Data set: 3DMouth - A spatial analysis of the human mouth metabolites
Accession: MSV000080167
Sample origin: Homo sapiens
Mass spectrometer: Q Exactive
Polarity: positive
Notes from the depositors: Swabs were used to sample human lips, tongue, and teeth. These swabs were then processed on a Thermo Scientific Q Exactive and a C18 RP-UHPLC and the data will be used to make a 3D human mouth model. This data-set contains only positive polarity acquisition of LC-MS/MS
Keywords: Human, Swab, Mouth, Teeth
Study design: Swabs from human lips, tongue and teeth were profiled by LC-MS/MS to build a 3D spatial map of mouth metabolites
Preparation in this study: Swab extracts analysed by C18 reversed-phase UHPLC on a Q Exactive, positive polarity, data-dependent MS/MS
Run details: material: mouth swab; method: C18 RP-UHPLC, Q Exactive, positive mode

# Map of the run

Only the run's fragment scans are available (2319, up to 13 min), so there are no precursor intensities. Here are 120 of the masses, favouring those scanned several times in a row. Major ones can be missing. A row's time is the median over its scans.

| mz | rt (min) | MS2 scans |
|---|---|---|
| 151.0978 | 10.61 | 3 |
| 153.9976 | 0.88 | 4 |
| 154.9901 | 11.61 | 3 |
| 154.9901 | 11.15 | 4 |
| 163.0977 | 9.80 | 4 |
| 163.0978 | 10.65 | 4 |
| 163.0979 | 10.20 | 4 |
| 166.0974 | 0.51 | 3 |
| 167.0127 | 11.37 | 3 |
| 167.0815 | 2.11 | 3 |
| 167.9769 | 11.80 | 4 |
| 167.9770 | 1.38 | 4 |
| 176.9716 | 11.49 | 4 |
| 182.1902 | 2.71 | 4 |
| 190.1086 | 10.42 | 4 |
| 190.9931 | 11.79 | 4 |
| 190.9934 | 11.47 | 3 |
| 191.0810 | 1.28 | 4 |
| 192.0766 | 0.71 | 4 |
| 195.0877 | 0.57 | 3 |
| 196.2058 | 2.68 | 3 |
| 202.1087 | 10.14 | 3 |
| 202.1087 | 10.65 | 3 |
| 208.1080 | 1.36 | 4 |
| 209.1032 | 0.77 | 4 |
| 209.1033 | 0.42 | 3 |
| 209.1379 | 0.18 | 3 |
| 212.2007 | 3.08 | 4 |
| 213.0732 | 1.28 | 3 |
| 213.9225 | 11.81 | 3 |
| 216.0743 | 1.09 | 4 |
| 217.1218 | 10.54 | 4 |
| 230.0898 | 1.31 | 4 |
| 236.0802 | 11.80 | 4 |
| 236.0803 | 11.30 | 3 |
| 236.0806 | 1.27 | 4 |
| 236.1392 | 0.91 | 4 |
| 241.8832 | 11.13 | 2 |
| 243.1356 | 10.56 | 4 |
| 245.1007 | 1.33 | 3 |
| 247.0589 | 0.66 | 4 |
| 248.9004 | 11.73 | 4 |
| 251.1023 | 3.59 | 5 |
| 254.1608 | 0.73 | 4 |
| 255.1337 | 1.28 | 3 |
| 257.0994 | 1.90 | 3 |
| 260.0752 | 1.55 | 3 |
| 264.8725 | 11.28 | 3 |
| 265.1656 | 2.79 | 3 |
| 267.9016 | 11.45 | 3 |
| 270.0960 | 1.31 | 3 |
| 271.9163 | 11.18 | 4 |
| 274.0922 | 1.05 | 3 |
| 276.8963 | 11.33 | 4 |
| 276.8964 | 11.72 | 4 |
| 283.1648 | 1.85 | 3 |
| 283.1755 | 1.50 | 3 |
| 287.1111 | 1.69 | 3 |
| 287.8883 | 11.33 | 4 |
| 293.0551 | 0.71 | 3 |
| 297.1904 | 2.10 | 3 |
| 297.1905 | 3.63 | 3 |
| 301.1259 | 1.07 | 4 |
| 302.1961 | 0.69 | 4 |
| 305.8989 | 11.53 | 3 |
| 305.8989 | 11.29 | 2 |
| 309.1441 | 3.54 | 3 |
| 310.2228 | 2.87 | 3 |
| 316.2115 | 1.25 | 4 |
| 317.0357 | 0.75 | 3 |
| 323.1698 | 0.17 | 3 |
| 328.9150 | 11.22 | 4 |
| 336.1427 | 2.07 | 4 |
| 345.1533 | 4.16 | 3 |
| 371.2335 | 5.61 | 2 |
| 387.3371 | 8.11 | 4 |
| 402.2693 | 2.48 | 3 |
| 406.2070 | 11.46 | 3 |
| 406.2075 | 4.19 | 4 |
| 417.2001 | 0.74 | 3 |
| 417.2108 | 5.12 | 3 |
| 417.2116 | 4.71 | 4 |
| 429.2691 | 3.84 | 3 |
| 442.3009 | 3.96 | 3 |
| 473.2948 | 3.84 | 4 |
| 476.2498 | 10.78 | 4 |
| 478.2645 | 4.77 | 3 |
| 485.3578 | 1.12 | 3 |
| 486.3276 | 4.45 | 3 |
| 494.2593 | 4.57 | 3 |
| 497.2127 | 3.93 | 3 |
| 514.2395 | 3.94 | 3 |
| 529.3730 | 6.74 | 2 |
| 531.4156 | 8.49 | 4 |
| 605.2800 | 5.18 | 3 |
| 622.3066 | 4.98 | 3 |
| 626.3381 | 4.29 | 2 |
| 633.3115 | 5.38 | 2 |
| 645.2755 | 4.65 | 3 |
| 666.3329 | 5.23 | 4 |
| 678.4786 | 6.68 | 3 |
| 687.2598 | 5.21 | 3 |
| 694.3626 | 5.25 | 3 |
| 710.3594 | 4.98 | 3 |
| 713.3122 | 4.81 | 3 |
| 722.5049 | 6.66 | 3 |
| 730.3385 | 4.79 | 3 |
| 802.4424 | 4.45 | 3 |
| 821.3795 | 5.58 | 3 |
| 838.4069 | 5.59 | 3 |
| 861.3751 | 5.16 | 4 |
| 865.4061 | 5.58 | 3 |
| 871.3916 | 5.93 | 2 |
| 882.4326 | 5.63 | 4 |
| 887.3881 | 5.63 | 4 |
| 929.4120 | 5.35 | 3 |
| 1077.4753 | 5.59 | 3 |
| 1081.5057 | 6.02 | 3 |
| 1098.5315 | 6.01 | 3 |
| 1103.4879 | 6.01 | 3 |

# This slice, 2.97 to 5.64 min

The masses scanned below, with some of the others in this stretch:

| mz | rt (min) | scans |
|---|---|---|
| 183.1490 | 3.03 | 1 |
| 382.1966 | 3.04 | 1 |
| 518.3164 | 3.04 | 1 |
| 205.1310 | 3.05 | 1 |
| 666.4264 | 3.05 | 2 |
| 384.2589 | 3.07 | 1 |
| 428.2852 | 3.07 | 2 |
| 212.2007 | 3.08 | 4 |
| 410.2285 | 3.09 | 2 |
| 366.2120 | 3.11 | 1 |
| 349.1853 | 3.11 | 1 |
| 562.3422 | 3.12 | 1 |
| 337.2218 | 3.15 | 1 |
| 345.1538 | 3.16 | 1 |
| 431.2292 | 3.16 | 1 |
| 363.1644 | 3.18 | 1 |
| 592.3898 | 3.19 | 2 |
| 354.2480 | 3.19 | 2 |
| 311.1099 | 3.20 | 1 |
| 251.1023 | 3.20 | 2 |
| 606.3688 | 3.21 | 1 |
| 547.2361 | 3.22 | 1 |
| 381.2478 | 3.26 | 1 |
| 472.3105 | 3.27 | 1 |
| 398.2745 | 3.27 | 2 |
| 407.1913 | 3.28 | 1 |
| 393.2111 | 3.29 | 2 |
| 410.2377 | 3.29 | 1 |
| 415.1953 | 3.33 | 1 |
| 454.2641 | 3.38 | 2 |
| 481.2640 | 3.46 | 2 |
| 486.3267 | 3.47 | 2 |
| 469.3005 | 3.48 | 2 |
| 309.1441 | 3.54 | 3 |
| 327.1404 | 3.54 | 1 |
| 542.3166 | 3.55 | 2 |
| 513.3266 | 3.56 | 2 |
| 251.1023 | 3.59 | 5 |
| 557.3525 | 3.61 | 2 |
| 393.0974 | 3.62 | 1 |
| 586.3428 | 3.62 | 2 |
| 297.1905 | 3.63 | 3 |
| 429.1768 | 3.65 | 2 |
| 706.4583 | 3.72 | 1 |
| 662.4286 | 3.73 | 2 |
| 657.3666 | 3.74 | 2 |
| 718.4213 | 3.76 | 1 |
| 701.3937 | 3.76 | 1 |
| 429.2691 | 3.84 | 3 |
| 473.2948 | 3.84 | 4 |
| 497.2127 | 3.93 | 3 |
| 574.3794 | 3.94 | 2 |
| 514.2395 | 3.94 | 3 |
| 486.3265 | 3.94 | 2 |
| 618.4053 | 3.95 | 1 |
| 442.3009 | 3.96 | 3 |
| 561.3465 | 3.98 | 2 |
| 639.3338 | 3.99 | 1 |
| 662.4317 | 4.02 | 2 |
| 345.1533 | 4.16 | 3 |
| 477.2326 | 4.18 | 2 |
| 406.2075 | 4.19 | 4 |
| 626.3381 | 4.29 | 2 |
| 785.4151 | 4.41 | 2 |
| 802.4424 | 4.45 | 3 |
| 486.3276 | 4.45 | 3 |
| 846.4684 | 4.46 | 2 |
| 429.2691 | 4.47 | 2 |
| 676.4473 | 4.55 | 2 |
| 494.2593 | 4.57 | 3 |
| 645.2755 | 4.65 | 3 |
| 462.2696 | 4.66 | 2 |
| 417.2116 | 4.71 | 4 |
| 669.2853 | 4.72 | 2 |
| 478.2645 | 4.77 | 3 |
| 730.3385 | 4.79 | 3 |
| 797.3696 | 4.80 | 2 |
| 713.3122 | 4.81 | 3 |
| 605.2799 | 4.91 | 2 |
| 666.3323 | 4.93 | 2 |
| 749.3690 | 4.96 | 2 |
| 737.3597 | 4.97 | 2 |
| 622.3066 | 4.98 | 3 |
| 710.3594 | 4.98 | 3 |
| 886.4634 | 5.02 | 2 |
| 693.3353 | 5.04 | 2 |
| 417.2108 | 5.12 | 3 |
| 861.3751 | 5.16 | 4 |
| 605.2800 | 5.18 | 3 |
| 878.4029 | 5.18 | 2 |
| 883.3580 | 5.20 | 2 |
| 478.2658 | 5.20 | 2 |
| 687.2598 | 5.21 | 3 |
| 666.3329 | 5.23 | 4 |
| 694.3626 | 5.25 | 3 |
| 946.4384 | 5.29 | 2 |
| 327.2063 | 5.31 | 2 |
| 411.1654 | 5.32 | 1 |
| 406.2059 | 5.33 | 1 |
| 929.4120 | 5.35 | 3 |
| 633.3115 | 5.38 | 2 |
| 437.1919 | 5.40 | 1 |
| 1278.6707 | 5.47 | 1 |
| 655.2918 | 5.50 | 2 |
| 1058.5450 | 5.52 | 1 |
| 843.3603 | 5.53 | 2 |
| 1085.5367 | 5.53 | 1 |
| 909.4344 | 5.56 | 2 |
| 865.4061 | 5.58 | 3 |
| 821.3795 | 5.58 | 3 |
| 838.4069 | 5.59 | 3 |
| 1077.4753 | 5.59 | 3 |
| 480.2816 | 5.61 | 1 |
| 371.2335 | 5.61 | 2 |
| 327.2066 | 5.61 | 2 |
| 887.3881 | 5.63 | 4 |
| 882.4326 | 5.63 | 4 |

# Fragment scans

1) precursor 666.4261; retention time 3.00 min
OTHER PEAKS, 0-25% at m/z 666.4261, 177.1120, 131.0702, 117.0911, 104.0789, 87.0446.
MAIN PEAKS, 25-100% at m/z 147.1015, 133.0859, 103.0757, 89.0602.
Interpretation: Likely COCCOCCOCCOCCOCCOCCOCCOCCOCCOCCOCCOCCOCCOCCO (C29H60O15, [M+NH4]+). Class: Organooxygen compounds.
Ranked candidates for C29H60O15 [M+NH4]+: COCCOCCOCCOCCOCCOCCOCCOCCOCCOCCOCCOCCOCCOCCO (72%); none of these (28%)
Peaks: 666.4261 C29H64NO15+ precursor; 177.1120 C8H17O4+; 147.1015 C7H15O3+ from *CCOCCOCCOC; 131.0702 C6H11O3+; 117.0911 C6H13O2+; 103.0757 C5H11O2+ from *CCOCCOC; 89.0602 C4H9O2+; 87.0446 C4H7O2+

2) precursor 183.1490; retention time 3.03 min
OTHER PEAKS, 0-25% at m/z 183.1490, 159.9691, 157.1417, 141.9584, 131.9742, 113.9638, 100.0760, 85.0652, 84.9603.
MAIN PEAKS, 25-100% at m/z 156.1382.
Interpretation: C10H19N2O+; most likely C10H18N2O as [M+H]+. No structure assigned.
Peaks: 183.1490 C10H19N2O+ precursor; 156.1382 C9H18NO+ (loss of HCN); 100.0760 C5H10NO+ (loss of C5H9N); 85.0652 C5H9O+ (loss of C5H10N2)

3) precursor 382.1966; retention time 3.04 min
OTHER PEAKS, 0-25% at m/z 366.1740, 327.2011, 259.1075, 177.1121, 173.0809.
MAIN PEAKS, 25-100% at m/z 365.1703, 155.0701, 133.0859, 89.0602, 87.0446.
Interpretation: Tentative composition C18H28N3O6+.
Peaks: 365.1703 C18H25N2O6+ (loss of NH3); 177.1121 C8H17O4+; 173.0809 C8H13O4+; 89.0602 C4H9O2+; 87.0446 C4H7O2+

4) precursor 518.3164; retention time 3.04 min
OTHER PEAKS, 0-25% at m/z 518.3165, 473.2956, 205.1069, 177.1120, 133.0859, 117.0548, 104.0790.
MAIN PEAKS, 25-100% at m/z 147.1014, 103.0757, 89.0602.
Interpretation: C22H48NO12+; most likely C22H44O12 as [M+NH4]+. No structure assigned. Class: Carboxylic acids and derivatives.
Ranked candidates for C22H44O12 [M+NH4]+: COCCOCCOCCOCCOCCOCCOCCOCCOCCOCCC(=O)O (22%); COCCOCCOCCOCCOCCOCCOCCOCCOCCOCCOC=O (in silico) (12%); COCCOCCOCCOCCOCCOCCOCCOCCOCCOCC(=O)OC (5%); none of these (61%)
Peaks: 518.3165 C22H48NO12+ precursor; 473.2956 C21H45O11+ (loss of CH3NO); 205.1069 C9H17O5+; 177.1120 C8H17O4+; 147.1014 C7H15O3+; 117.0548 C5H9O3+; 103.0757 C5H11O2+; 89.0602 C4H9O2+

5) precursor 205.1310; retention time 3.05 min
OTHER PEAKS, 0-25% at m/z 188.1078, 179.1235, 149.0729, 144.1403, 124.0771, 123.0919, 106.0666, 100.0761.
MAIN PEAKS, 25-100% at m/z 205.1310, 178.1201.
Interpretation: Appears at about the same time as scan 2, and the two masses fit one molecule, C10H18N2O, as [M+H]+ there and [M+Na]+ here. The ion is then C10H18N2NaO+.
Peaks: 205.1310 C10H18N2NaO+ precursor; 178.1201 C9H17NNaO+ (loss of HCN); 123.0919 C7H11N2+ (loss of C3H7NaO); 100.0761 C5H10NO+

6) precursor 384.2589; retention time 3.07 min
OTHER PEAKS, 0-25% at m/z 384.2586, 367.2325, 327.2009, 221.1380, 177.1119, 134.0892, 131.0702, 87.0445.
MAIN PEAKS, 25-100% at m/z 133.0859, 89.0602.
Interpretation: C17H38NO8+; most likely C17H34O8 as [M+NH4]+. No structure assigned. Class: Organooxygen compounds.
Ranked candidates for C17H34O8 [M+NH4]+: C=C(C)OCCOCCOCCOCCOCCOCCOCCO (20%); CC1(C)OCCOCCOCCOCCOCCOCCOCCO1 (in silico) (15%); none of these (65%)
Peaks: 384.2586 C17H38NO8+ precursor; 367.2325 C17H35O8+ (loss of NH3); 327.2009 C14H31O8+ (loss of C3H7N); 221.1380 C10H21O5+; 177.1119 C8H17O4+; 131.0702 C6H11O3+; 89.0602 C4H9O2+; 87.0445 C4H7O2+

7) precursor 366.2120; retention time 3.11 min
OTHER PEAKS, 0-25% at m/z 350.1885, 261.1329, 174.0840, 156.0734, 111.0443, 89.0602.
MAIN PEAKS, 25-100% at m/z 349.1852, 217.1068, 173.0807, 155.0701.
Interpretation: C16H32NO8+; most likely C16H28O8 as [M+NH4]+. No structure assigned.
Peaks: 349.1852 C16H29O8+ (loss of NH3); 261.1329 C12H21O6+; 217.1068 C10H17O5+; 173.0807 C8H13O4+; 111.0443 C6H7O2+; 89.0602 C4H9O2+

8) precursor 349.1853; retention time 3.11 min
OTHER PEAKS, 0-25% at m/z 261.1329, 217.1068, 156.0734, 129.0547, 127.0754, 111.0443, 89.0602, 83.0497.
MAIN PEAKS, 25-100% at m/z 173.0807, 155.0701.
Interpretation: Elutes with scan 7, and together they fit one molecule, C16H28O8, as [M+NH4]+ there and [M+H]+ here. So this ion is probably C16H29O8+.
Peaks: 261.1329 C12H21O6+ (loss of C4H8O2); 217.1068 C10H17O5+; 173.0807 C8H13O4+; 129.0547 C6H9O3+; 127.0754 C7H11O2+; 111.0443 C6H7O2+; 89.0602 C4H9O2+; 83.0497 C5H7O+

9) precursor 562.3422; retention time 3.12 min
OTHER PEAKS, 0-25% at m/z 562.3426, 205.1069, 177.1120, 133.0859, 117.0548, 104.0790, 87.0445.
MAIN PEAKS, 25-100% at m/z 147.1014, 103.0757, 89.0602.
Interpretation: C24H52NO13+; most likely C24H48O13 as [M+NH4]+. No structure assigned. Class: Carboxylic acids and derivatives.
Ranked candidates for C24H48O13 [M+NH4]+: COCCOCCOCCOCCOCCOCCOCCOCCOCCOCCOCCC(=O)O (16%); COCCOCCOCCOCCOCCOCCOCCOCCOCCOCCOCC(=O)OC (15%); COCCOCCOCCOCCOCCOCCOCCOCCOCCOCCOCCOC=O (in silico) (13%); none of these (56%)
Peaks: 562.3426 C24H52NO13+ precursor; 205.1069 C9H17O5+; 177.1120 C8H17O4+; 147.1014 C7H15O3+; 117.0548 C5H9O3+; 103.0757 C5H11O2+; 89.0602 C4H9O2+; 87.0445 C4H7O2+

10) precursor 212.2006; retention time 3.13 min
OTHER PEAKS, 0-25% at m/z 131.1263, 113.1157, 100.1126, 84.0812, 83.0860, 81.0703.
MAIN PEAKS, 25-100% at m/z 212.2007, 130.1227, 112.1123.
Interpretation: C13H26NO+; most likely C13H25NO as [M+H]+. No structure assigned.
Ranked candidates for C13H25NO [M+H]+: N-cyclohexyl-N-methylcyclohexanamine oxide, C[N+]([O-])(C1CCCCC1)C1CCCCC1 (in silico) (9%); 2-[cyclohexyl(methyl)amino]cyclohexan-1-ol, CN(C1CCCCC1)C1CCCCC1O (7%); none of these (84%)
Peaks: 212.2007 C13H26NO+ precursor; 130.1227 C7H16NO+ (loss of C6H10); 112.1123 C7H14N+; 83.0860 C6H11+

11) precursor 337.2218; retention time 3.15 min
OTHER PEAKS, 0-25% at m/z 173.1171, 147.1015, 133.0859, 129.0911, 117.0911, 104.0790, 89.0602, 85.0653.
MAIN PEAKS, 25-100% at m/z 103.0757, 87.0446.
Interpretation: C16H33O7+; most likely C16H32O7 as [M+H]+. No structure assigned. Class: Organooxygen compounds.
Ranked candidates for C16H32O7 [M+H]+: C=CCOCCOCCOCCOCCOCCOCCOC (45%); none of these (55%)
Peaks: 147.1015 C7H15O3+; 129.0911 C7H13O2+; 103.0757 C5H11O2+; 89.0602 C4H9O2+; 87.0446 C4H7O2+; 85.0653 C5H9O+

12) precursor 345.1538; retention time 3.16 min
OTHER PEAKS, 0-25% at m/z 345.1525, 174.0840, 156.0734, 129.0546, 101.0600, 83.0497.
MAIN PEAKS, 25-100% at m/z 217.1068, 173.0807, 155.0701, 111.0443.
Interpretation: Composition C16H25O8+; not identified further.
Peaks: 345.1525 C16H25O8+ precursor; 217.1068 C10H17O5+; 173.0807 C8H13O4+; 129.0546 C6H9O3+; 111.0443 C6H7O2+; 101.0600 C5H9O2+; 83.0497 C5H7O+

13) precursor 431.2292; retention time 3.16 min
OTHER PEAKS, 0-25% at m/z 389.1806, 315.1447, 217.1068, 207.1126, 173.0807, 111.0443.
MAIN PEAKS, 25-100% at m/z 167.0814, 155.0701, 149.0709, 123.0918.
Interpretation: Low-mass fragments fit 123.0918 C7H11N2+. Ranked ion formulas (unconfirmed): C22H31N4O5+, score 0.25.

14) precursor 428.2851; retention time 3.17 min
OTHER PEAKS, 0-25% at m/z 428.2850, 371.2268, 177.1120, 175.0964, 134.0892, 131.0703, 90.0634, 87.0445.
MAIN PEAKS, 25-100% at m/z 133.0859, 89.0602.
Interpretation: C19H42NO9+; most likely C19H38O9 as [M+NH4]+. No structure assigned.
Peaks: 428.2850 C19H42NO9+ precursor; 371.2268 C16H35O9+ (loss of C3H7N); 177.1120 C8H17O4+; 175.0964 C8H15O4+; 131.0703 C6H11O3+; 89.0602 C4H9O2+; 87.0445 C4H7O2+

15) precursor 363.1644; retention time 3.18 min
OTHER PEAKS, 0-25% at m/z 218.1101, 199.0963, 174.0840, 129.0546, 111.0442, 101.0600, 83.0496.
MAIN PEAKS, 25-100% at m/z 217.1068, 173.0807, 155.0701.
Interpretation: [M+H]+ of C16H26O9; best candidate, uncertain: O=C(O)CCCCC(=O)OCCOCCOC(=O)CCCCC(=O)O. Class: Carboxylic acids and derivatives.
Ranked candidates for C16H26O9 [M+H]+: O=C(O)CCCCC(=O)OCCOCCOC(=O)CCCCC(=O)O (57%); none of these (43%)
Peaks: 217.1068 C10H17O5+; 173.0807 C8H13O4+; 129.0546 C6H9O3+; 111.0442 C6H7O2+; 101.0600 C5H9O2+

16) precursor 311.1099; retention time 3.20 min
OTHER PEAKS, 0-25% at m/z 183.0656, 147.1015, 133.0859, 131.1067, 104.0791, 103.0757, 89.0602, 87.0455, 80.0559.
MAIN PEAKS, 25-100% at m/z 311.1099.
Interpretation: C13H20NaO7+; most likely C13H20O7 as [M+Na]+. No structure assigned. Another ion of the same compound would help confirm this.
Peaks: 311.1099 C13H20NaO7+ precursor; 183.0656 C9H11O4+; 147.1015 C7H15O3+; 131.1067 C7H15O2+; 103.0757 C5H11O2+; 89.0602 C4H9O2+

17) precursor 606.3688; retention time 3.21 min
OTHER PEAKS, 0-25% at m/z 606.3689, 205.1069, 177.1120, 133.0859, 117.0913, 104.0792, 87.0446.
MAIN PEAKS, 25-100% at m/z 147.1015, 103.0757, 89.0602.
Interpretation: C26H56NO14+; most likely C26H52O14 as [M+NH4]+. No structure assigned. Class: Carboxylic acids and derivatives.
Peaks: 606.3689 C26H56NO14+ precursor; 205.1069 C9H17O5+; 177.1120 C8H17O4+; 147.1015 C7H15O3+; 117.0913 C6H13O2+; 103.0757 C5H11O2+; 89.0602 C4H9O2+; 87.0446 C4H7O2+

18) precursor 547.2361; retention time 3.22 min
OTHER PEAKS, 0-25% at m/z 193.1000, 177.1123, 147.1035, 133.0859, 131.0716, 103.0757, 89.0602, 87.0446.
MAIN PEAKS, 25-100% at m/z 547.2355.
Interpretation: C23H40NaO13+; most likely C23H40O13 as [M+Na]+. No structure assigned. Class: Glycerolipids. Another ion of the same compound would help confirm this.
Peaks: 547.2355 C23H40NaO13+ precursor; 177.1123 C8H17O4+; 103.0757 C5H11O2+; 89.0602 C4H9O2+; 87.0446 C4H7O2+

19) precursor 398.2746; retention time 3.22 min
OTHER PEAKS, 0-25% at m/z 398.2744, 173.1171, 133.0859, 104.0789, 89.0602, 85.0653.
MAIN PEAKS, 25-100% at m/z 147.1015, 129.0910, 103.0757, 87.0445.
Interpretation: [M+NH4]+ of C18H36O8; best candidate, uncertain: C=CCOCCOCCOCCOCCOCCOCCOCCOC.
Ranked candidates for C18H36O8 [M+NH4]+: C=CCOCCOCCOCCOCCOCCOCCOCCOC (69%); none of these (31%)
Peaks: 398.2744 C18H40NO8+ precursor; 173.1171 C9H17O3+; 147.1015 C7H15O3+; 129.0910 C7H13O2+; 103.0757 C5H11O2+; 89.0602 C4H9O2+; 87.0445 C4H7O2+; 85.0653 C5H9O+

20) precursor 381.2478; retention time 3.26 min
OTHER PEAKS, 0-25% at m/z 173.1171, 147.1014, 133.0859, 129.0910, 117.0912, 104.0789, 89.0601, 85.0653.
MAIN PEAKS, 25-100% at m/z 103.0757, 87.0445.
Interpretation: Elutes with scan 19, and together they fit one molecule, C18H36O8, as [M+NH4]+ there and [M+H]+ here. The ion is then C18H37O8+.
Ranked candidates for C18H36O8 [M+H]+: C=CCOCCOCCOCCOCCOCCOCCOCCOC (43%); C=C(C)OCCOCCOCCOCCOCCOCCOCCOC (in silico) (3%); none of these (54%)
Peaks: 147.1014 C7H15O3+; 129.0910 C7H13O2+; 117.0912 C6H13O2+; 103.0757 C5H11O2+; 89.0601 C4H9O2+; 87.0445 C4H7O2+; 85.0653 C5H9O+

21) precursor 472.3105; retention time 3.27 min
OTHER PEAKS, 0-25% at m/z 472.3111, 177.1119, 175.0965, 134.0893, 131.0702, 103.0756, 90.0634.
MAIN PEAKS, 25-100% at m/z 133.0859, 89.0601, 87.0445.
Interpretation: C21H46NO10+; most likely C21H42O10 as [M+NH4]+. No structure assigned. Class: Organooxygen compounds.
Ranked candidates for C21H42O10 [M+NH4]+: C=C(C)OCCOCCOCCOCCOCCOCCOCCOCCOCCO (in silico) (8%); CC1(C)OCCOCCOCCOCCOCCOCCOCCOCCOCCO1 (in silico) (4%); none of these (88%)
Peaks: 472.3111 C21H46NO10+ precursor; 177.1119 C8H17O4+; 175.0965 C8H15O4+; 131.0702 C6H11O3+; 103.0756 C5H11O2+; 89.0601 C4H9O2+; 87.0445 C4H7O2+

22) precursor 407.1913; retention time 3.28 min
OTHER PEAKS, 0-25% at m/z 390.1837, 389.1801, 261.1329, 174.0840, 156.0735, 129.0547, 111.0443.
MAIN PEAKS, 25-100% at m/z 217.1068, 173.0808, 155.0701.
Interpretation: C18H31O10+; most likely C18H30O10 as [M+H]+. No structure assigned. Class: Carboxylic acids and derivatives.
Peaks: 389.1801 C18H29O9+ (loss of H2O); 261.1329 C12H21O6+; 217.1068 C10H17O5+; 173.0808 C8H13O4+; 129.0547 C6H9O3+; 111.0443 C6H7O2+

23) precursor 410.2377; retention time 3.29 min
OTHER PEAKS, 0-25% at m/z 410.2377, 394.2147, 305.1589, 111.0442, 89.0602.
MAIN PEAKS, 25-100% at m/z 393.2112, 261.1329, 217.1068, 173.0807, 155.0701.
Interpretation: C18H36NO9+; most likely C18H32O9 as [M+NH4]+. No structure assigned.
Ranked candidates for C18H32O9 [M+NH4]+: O=C1CCCCC(=O)OCCOCCOCCOCCOCCOCCO1 (in silico) (12%); none of these (88%)
Peaks: 410.2377 C18H36NO9+ precursor; 393.2112 C18H33O9+ (loss of NH3); 305.1589 C14H25O7+; 261.1329 C12H21O6+; 217.1068 C10H17O5+; 173.0807 C8H13O4+; 111.0442 C6H7O2+; 89.0602 C4H9O2+

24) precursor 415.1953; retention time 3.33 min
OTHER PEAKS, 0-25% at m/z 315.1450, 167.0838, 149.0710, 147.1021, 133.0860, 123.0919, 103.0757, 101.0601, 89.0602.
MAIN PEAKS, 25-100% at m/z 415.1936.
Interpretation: C18H32NaO9+; most likely C18H32O9 as [M+Na]+. No structure assigned. Another ion of the same compound would help confirm this.
Peaks: 415.1936 C18H32NaO9+ precursor; 315.1450 C15H23O7+; 147.1021 C7H15O3+; 103.0757 C5H11O2+; 101.0601 C5H9O2+; 89.0602 C4H9O2+

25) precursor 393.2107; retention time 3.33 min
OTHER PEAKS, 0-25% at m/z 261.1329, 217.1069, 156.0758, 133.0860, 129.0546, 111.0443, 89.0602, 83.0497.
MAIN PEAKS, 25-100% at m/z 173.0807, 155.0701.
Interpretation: Comes out with scan 23, and the two masses fit one molecule, C18H32O9, as [M+NH4]+ there and [M+H]+ here. So this ion is probably C18H33O9+.
Peaks: 261.1329 C12H21O6+; 217.1069 C10H17O5+; 173.0807 C8H13O4+; 129.0546 C6H9O3+; 111.0443 C6H7O2+; 89.0602 C4H9O2+; 83.0497 C5H7O+

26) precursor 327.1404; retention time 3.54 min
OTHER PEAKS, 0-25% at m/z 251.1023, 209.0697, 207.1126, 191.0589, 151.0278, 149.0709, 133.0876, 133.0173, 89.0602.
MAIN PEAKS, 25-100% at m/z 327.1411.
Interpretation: Reads as calcium adduct ion (CaC14H27N2O2S+).

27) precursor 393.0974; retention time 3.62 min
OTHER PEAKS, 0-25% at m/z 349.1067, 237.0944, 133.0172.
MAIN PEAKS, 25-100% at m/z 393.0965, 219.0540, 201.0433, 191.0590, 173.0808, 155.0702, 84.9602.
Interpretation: Unassigned.

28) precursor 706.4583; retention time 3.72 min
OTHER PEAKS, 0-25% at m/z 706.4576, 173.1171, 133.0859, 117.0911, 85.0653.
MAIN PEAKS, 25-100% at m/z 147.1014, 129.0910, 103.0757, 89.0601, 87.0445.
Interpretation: Tentative composition C32H68NO15+.
Peaks: 706.4576 C32H68NO15+ precursor; 173.1171 C9H17O3+; 147.1014 C7H15O3+; 129.0910 C7H13O2+; 117.0911 C6H13O2+; 103.0757 C5H11O2+; 89.0601 C4H9O2+; 87.0445 C4H7O2+; 85.0653 C5H9O+

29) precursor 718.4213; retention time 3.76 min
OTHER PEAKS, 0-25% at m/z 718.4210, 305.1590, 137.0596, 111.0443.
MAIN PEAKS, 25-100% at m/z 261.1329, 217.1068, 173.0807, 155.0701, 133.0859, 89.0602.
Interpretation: C32H64NO16+; most likely C32H60O16 as [M+NH4]+. No structure assigned.
Peaks: 718.4210 C32H64NO16+ precursor; 305.1590 C14H25O7+; 261.1329 C12H21O6+; 217.1068 C10H17O5+; 173.0807 C8H13O4+; 137.0596 C8H9O2+; 111.0443 C6H7O2+; 89.0602 C4H9O2+

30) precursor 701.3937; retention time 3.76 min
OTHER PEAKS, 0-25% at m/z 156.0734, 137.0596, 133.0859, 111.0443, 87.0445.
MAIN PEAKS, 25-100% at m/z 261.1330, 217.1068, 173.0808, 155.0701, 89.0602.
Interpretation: Appears at about the same time as scan 29, and the two masses fit one molecule, C32H60O16, as [M+NH4]+ there and [M+H]+ here. That would make the ion C32H61O16+.
Peaks: 261.1330 C12H21O6+; 217.1068 C10H17O5+; 173.0808 C8H13O4+; 137.0596 C8H9O2+; 111.0443 C6H7O2+; 89.0602 C4H9O2+; 87.0445 C4H7O2+

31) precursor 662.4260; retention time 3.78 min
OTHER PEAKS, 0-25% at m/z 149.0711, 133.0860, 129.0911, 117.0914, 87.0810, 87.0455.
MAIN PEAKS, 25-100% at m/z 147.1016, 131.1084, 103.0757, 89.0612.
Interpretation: Low-mass fragments fit 117.0914 C6H13O2+, 103.0757 C5H11O2+, 87.0810 C5H11O+.

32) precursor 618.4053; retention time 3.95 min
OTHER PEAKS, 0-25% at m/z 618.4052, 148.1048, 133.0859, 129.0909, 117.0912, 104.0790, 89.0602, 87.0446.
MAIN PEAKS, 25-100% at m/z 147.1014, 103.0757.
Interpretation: [M+NH4]+ of C28H56O13; best candidate, uncertain: C=CCOCCOCCOCCOCCOCCOCCOCCOCCOCCOCCOCCOCCOC. Class: Organooxygen compounds.
Ranked candidates for C28H56O13 [M+NH4]+: C=CCOCCOCCOCCOCCOCCOCCOCCOCCOCCOCCOCCOCCOC (57%); COCCOCCOCCOCCOCCOCCOCCOCCOCCOCCOCCOC1CCCCO1 (5%); C=COCCCOCCOCCOCCOCCOCCOCCOCCOCCOCCOCCOCCOC (3%); none of these (35%)
Peaks: 618.4052 C28H60NO13+ precursor; 147.1014 C7H15O3+; 117.0912 C6H13O2+; 103.0757 C5H11O2+; 89.0602 C4H9O2+; 87.0446 C4H7O2+

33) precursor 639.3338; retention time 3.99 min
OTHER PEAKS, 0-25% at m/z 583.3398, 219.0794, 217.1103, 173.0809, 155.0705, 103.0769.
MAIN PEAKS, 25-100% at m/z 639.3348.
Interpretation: Comes out with scan 32, and the two masses fit one molecule, C28H56O13, as [M+NH4]+ there and [M+K]+ here. [M+K]+ of C28H56O13; best candidate, uncertain: C=CCOCCOCCOCCOCCOCCOCCOCCOCCOCCOCCOCCOCCOC. Class: Organooxygen compounds. Another ion of the same compound would help confirm this.
Peaks: 639.3348 C28H56KO13+ precursor; 219.0794 C11H16KO2+; 173.0809 C8H13O4+

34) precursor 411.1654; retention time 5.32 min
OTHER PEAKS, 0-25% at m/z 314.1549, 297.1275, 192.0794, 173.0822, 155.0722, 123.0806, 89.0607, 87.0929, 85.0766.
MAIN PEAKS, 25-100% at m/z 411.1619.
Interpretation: Low-mass fragments fit 89.0607 C4H9O2+, 85.0766 C4H9N2+.

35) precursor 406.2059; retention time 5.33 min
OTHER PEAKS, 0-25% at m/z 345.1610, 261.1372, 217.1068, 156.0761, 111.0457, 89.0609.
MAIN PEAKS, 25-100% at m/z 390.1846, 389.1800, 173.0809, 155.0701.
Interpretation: Tentatively 1,4,7,14,17-pentaoxacyclotricosane-8,13,18,23-tetrone, O=C1CCCCC(=O)OCCOC(=O)CCCCC(=O)OCCOCCO1 or a related isomer (C18H28O9, [M+NH4]+). Class: Carboxylic acids and derivatives.
Ranked candidates for C18H28O9 [M+NH4]+: 1,4,7,14,17-pentaoxacyclotricosane-8,13,18,23-tetrone, O=C1CCCCC(=O)OCCOC(=O)CCCCC(=O)OCCOCCO1 (38%); none of these (62%)
Peaks: 389.1800 C18H29O9+ (loss of NH3); 217.1068 C10H17O5+; 173.0809 C8H13O4+; 89.0609 C4H9O2+

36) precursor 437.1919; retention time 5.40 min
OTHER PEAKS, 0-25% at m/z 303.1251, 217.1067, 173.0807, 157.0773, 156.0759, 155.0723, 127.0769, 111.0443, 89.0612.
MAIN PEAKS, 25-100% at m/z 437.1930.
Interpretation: Tentative composition C24H30NaO6+. Another ion of the same compound would help confirm this.

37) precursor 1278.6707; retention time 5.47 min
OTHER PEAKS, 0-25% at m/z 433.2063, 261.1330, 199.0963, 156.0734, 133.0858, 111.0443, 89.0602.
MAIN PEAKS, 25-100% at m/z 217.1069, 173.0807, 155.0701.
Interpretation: Low-mass fragments fit 89.0602 C4H9O2+. Possible markers: 89.0602 (polyethylene glycol unit).

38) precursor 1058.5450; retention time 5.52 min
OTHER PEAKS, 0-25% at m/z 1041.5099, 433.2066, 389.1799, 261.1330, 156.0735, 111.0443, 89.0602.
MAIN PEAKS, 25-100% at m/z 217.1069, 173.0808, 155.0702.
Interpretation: Tentative composition C48H84NO24+.
Peaks: 1041.5099 C48H81O24+ (loss of NH3); 433.2066 C20H33O10+; 389.1799 C18H29O9+; 261.1330 C12H21O6+; 217.1069 C10H17O5+; 173.0808 C8H13O4+; 111.0443 C6H7O2+; 89.0602 C4H9O2+

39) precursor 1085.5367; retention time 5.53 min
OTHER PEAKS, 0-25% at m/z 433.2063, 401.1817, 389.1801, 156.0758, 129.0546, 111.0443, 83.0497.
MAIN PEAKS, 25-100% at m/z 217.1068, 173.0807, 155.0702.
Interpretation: Low-mass fragments fit 83.0497 C5H7O+.

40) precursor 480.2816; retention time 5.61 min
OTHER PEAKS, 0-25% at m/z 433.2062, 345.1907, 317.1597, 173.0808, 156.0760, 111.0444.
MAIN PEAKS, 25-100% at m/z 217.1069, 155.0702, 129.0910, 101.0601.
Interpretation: Low-mass fragments fit 101.0601 C5H9O2+.

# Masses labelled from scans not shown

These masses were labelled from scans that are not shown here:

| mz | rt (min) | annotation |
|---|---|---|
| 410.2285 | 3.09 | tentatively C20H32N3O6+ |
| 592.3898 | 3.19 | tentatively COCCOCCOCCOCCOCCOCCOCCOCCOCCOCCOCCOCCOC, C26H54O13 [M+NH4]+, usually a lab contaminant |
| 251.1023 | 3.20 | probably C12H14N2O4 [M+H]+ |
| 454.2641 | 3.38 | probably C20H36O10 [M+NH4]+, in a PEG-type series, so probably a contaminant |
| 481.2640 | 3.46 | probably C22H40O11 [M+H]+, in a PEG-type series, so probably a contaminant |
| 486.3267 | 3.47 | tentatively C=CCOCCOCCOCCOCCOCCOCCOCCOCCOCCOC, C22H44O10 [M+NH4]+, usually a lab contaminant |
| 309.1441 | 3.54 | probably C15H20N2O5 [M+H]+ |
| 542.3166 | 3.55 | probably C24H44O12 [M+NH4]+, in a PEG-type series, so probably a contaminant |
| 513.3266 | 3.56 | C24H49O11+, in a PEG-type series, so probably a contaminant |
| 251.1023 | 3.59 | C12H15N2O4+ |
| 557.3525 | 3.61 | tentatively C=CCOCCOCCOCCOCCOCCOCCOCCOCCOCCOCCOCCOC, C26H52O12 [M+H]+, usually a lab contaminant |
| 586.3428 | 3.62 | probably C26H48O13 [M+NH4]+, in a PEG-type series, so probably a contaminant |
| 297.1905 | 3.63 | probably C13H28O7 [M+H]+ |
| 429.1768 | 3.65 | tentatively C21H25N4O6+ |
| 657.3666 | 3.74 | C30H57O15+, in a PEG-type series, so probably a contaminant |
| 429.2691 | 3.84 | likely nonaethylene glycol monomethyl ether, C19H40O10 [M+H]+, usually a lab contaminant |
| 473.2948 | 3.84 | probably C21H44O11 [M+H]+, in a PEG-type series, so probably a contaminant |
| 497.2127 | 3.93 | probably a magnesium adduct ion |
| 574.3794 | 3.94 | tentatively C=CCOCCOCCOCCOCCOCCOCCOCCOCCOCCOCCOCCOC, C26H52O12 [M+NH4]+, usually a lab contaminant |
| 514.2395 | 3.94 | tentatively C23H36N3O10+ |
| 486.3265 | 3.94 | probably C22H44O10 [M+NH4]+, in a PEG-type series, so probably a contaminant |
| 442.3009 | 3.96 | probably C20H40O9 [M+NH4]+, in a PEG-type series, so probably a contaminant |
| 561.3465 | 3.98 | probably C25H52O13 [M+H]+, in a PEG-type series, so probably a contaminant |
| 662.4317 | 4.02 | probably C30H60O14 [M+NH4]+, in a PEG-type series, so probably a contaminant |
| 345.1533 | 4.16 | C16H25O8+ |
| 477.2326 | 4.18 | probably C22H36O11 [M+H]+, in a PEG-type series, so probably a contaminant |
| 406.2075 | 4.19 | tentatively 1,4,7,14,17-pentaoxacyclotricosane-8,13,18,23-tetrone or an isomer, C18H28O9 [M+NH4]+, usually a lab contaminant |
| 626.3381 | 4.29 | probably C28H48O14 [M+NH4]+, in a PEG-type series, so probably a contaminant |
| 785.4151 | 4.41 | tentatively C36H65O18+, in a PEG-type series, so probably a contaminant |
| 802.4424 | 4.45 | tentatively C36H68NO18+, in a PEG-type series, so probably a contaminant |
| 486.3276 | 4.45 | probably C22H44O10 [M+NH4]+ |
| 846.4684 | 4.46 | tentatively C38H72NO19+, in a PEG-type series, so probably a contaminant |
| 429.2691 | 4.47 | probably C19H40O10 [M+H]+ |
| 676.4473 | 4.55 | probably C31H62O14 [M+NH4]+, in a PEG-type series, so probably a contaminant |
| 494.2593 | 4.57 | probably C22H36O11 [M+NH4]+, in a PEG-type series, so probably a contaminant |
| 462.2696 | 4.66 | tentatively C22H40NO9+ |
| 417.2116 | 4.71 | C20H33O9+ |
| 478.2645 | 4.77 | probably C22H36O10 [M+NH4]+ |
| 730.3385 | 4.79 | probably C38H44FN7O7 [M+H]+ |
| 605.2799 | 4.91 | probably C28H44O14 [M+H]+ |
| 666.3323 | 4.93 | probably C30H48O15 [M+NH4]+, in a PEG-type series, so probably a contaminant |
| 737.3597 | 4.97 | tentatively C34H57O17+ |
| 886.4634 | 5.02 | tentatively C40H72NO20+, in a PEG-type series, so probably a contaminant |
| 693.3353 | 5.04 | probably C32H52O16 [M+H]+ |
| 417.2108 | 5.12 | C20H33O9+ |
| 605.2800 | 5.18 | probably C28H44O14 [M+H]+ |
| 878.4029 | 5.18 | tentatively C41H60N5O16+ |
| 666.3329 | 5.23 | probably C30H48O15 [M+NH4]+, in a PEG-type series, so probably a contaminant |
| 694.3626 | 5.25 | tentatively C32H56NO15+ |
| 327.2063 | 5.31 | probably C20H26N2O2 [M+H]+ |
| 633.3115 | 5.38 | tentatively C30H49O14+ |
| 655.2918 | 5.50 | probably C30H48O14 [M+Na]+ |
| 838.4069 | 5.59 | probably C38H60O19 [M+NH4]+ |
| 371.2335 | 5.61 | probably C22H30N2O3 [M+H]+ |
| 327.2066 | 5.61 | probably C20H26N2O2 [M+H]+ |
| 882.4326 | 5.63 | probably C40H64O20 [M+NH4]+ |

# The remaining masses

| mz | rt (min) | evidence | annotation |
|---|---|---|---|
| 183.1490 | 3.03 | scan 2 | probably C10H18N2O [M+H]+ |
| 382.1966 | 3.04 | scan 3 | tentatively C18H28N3O6+ |
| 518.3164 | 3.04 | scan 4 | probably C22H44O12 [M+NH4]+, in a PEG-type series, so probably a contaminant |
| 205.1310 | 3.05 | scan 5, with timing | probably [M+Na]+ of the molecule that gives 183.1490 (C10H18N2O) |
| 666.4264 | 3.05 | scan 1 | likely COCCOCCOCCOCCOCCOCCOCCOCCOCCOCCOCCOCCOCCOCCO, C29H60O15 [M+NH4]+, usually a lab contaminant |
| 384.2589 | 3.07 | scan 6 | probably C17H34O8 [M+NH4]+ |
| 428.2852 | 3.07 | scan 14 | probably C19H38O9 [M+NH4]+ |
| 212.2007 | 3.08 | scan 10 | probably C13H25NO [M+H]+ |
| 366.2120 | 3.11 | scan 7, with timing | probably [M+NH4]+ of the molecule that gives 349.1853 (C16H28O8), in a PEG-type series, so probably a contaminant |
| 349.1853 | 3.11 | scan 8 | probably C16H28O8 [M+H]+, in a PEG-type series, so probably a contaminant |
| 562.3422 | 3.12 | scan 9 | probably C24H48O13 [M+NH4]+, in a PEG-type series, so probably a contaminant |
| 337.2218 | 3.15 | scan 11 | probably C16H32O7 [M+H]+, in a PEG-type series, so probably a contaminant |
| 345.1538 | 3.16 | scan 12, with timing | probably [M+H-H2O]+ of the molecule that gives 363.1644 (tentatively O=C(O)CCCCC(=O)OCCOCCOC(=O)CCCCC(=O)O), usually a lab contaminant |
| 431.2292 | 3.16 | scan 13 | unknown |
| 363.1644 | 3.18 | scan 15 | tentatively O=C(O)CCCCC(=O)OCCOCCOC(=O)CCCCC(=O)O, C16H26O9 [M+H]+, usually a lab contaminant |
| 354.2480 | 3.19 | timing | probably [M+NH4]+ of the molecule that gives 337.2218 (C16H32O7), in a PEG-type series, so probably a contaminant |
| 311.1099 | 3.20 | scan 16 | probably C13H20O7 [M+Na]+ |
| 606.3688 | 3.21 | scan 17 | probably C26H52O14 [M+NH4]+, in a PEG-type series, so probably a contaminant |
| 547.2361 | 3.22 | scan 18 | probably C23H40O13 [M+Na]+ |
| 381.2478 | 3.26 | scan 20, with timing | probably [M+H]+ of the molecule that gives 398.2745 (tentatively C=CCOCCOCCOCCOCCOCCOCCOCCOC), usually a lab contaminant |
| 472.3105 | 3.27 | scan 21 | probably C21H42O10 [M+NH4]+ |
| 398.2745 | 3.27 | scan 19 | tentatively C=CCOCCOCCOCCOCCOCCOCCOCCOC, C18H36O8 [M+NH4]+, usually a lab contaminant |
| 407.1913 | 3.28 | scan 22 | probably C18H30O10 [M+H]+ |
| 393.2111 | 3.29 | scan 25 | probably C18H32O9 [M+H]+, in a PEG-type series, so probably a contaminant |
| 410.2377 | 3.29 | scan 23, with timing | probably [M+NH4]+ of the molecule that gives 393.2111 (C18H32O9), in a PEG-type series, so probably a contaminant |
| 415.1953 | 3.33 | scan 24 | probably C18H32O9 [M+Na]+ |
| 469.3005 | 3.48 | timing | probably [M+H]+ of the molecule that gives 486.3267 (tentatively C=CCOCCOCCOCCOCCOCCOCCOCCOCCOCCOC), usually a lab contaminant |
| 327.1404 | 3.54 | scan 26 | probably a calcium adduct ion |
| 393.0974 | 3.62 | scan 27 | unknown |
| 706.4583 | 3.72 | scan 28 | tentatively C32H68NO15+, in a PEG-type series, so probably a contaminant |
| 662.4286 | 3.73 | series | likely a PEG-type polymer or detergent, in a series with steps of C2H4O |
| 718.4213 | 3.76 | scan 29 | probably C32H60O16 [M+NH4]+, in a PEG-type series, so probably a contaminant |
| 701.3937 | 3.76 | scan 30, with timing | probably [M+H]+ of the molecule that gives 718.4213 (C32H60O16), in a PEG-type series, so probably a contaminant |
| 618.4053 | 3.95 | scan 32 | tentatively C=CCOCCOCCOCCOCCOCCOCCOCCOCCOCCOCCOCCOCCOC, C28H56O13 [M+NH4]+, usually a lab contaminant |
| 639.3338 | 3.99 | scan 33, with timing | probably [M+K]+ of the molecule that gives 618.4053 (tentatively C=CCOCCOCCOCCOCCOCCOCCOCCOCCOCCOCCOCCOCCOC), usually a lab contaminant |
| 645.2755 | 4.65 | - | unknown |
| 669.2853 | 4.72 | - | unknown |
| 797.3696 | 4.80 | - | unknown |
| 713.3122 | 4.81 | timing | probably [M+H-NH3]+ of the molecule that gives 730.3385 (C38H44FN7O7) |
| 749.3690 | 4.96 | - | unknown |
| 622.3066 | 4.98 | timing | probably [M+NH4]+ of the molecule that gives 605.2799 (C28H44O14) |
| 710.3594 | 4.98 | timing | probably [M+NH4]+ of the molecule that gives 693.3353 (C32H52O16) |
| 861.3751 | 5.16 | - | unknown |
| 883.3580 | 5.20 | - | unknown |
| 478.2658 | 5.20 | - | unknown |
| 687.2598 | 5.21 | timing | probably [M+K]+ of the molecule that gives 666.3329 (C30H48O15), in a PEG-type series, so probably a contaminant |
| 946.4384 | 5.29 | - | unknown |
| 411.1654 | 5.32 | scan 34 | unknown |
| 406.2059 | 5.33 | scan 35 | tentatively 1,4,7,14,17-pentaoxacyclotricosane-8,13,18,23-tetrone or an isomer, C18H28O9 [M+NH4]+, usually a lab contaminant |
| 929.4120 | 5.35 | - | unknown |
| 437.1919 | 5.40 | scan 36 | tentatively C24H30NaO6+ |
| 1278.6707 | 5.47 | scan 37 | unknown |
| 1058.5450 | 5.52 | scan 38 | tentatively C48H84NO24+ |
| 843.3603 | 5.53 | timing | probably [M+Na]+ of the molecule that gives 838.4069 (C38H60O19) |
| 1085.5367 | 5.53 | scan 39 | unknown |
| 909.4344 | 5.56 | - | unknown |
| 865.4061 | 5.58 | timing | probably [M+H]+ of the molecule that gives 882.4326 (C40H64O20) |
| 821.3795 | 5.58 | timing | probably [M+H]+ of the molecule that gives 838.4069 (C38H60O19) |
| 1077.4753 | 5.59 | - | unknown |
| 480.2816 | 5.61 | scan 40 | unknown |
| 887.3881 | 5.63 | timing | probably [M+Na]+ of the molecule that gives 882.4326 (C40H64O20) |

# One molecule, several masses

- At 3.03 min, 2 masses probably come from one molecule, C10H18N2O: 183.1490 [M+H]+ and 205.1310 [M+Na]+.
- At 3.11 min, 2 masses probably come from one molecule, C16H28O8, in a PEG-type series, so probably a contaminant: 349.1853 [M+H]+ and 366.2120 [M+NH4]+.
- At 3.15 min, 2 masses probably come from one molecule, C16H32O7, in a PEG-type series, so probably a contaminant: 337.2218 [M+H]+ and 354.2480 [M+NH4]+.
- At 3.18 min, 2 masses probably come from one molecule, tentatively O=C(O)CCCCC(=O)OCCOCCOC(=O)CCCCC(=O)O (C16H26O9), usually a lab contaminant: 363.1644 [M+H]+ and 345.1538 [M+H-H2O]+.
- At 3.27 min, 2 masses probably come from one molecule, tentatively C=CCOCCOCCOCCOCCOCCOCCOCCOC (C18H36O8), usually a lab contaminant: 398.2745 [M+NH4]+ and 381.2478 [M+H]+.
- At 3.29 min, 2 masses probably come from one molecule, C18H32O9, in a PEG-type series, so probably a contaminant: 393.2111 [M+H]+ and 410.2377 [M+NH4]+.
- At 3.47 min, 2 masses probably come from one molecule, tentatively C=CCOCCOCCOCCOCCOCCOCCOCCOCCOCCOC (C22H44O10), usually a lab contaminant: 486.3267 [M+NH4]+ and 469.3005 [M+H]+.
- At 3.76 min, 2 masses probably come from one molecule, C32H60O16, in a PEG-type series, so probably a contaminant: 718.4213 [M+NH4]+ and 701.3937 [M+H]+.
- At 3.95 min, 2 masses probably come from one molecule, tentatively C=CCOCCOCCOCCOCCOCCOCCOCCOCCOCCOCCOCCOCCOC (C28H56O13), usually a lab contaminant: 618.4053 [M+NH4]+ and 639.3338 [M+K]+.
- At 4.79 min, 2 masses probably come from one molecule, C38H44FN7O7: 730.3385 [M+H]+ and 713.3122 [M+H-NH3]+.
- At 4.91 min, 2 masses probably come from one molecule, C28H44O14: 605.2799 [M+H]+ and 622.3066 [M+NH4]+.
- At 5.04 min, 2 masses probably come from one molecule, C32H52O16: 693.3353 [M+H]+ and 710.3594 [M+NH4]+.
- At 5.23 min, 2 masses probably come from one molecule, C30H48O15, in a PEG-type series, so probably a contaminant: 666.3329 [M+NH4]+ and 687.2598 [M+K]+.
- At 5.59 min, 3 masses probably come from one molecule, C38H60O19: 838.4069 [M+NH4]+, 821.3795 [M+H]+ and 843.3603 [M+Na]+.
- At 5.63 min, 3 masses probably come from one molecule, C40H64O20: 882.4326 [M+NH4]+, 865.4061 [M+H]+ and 887.3881 [M+Na]+.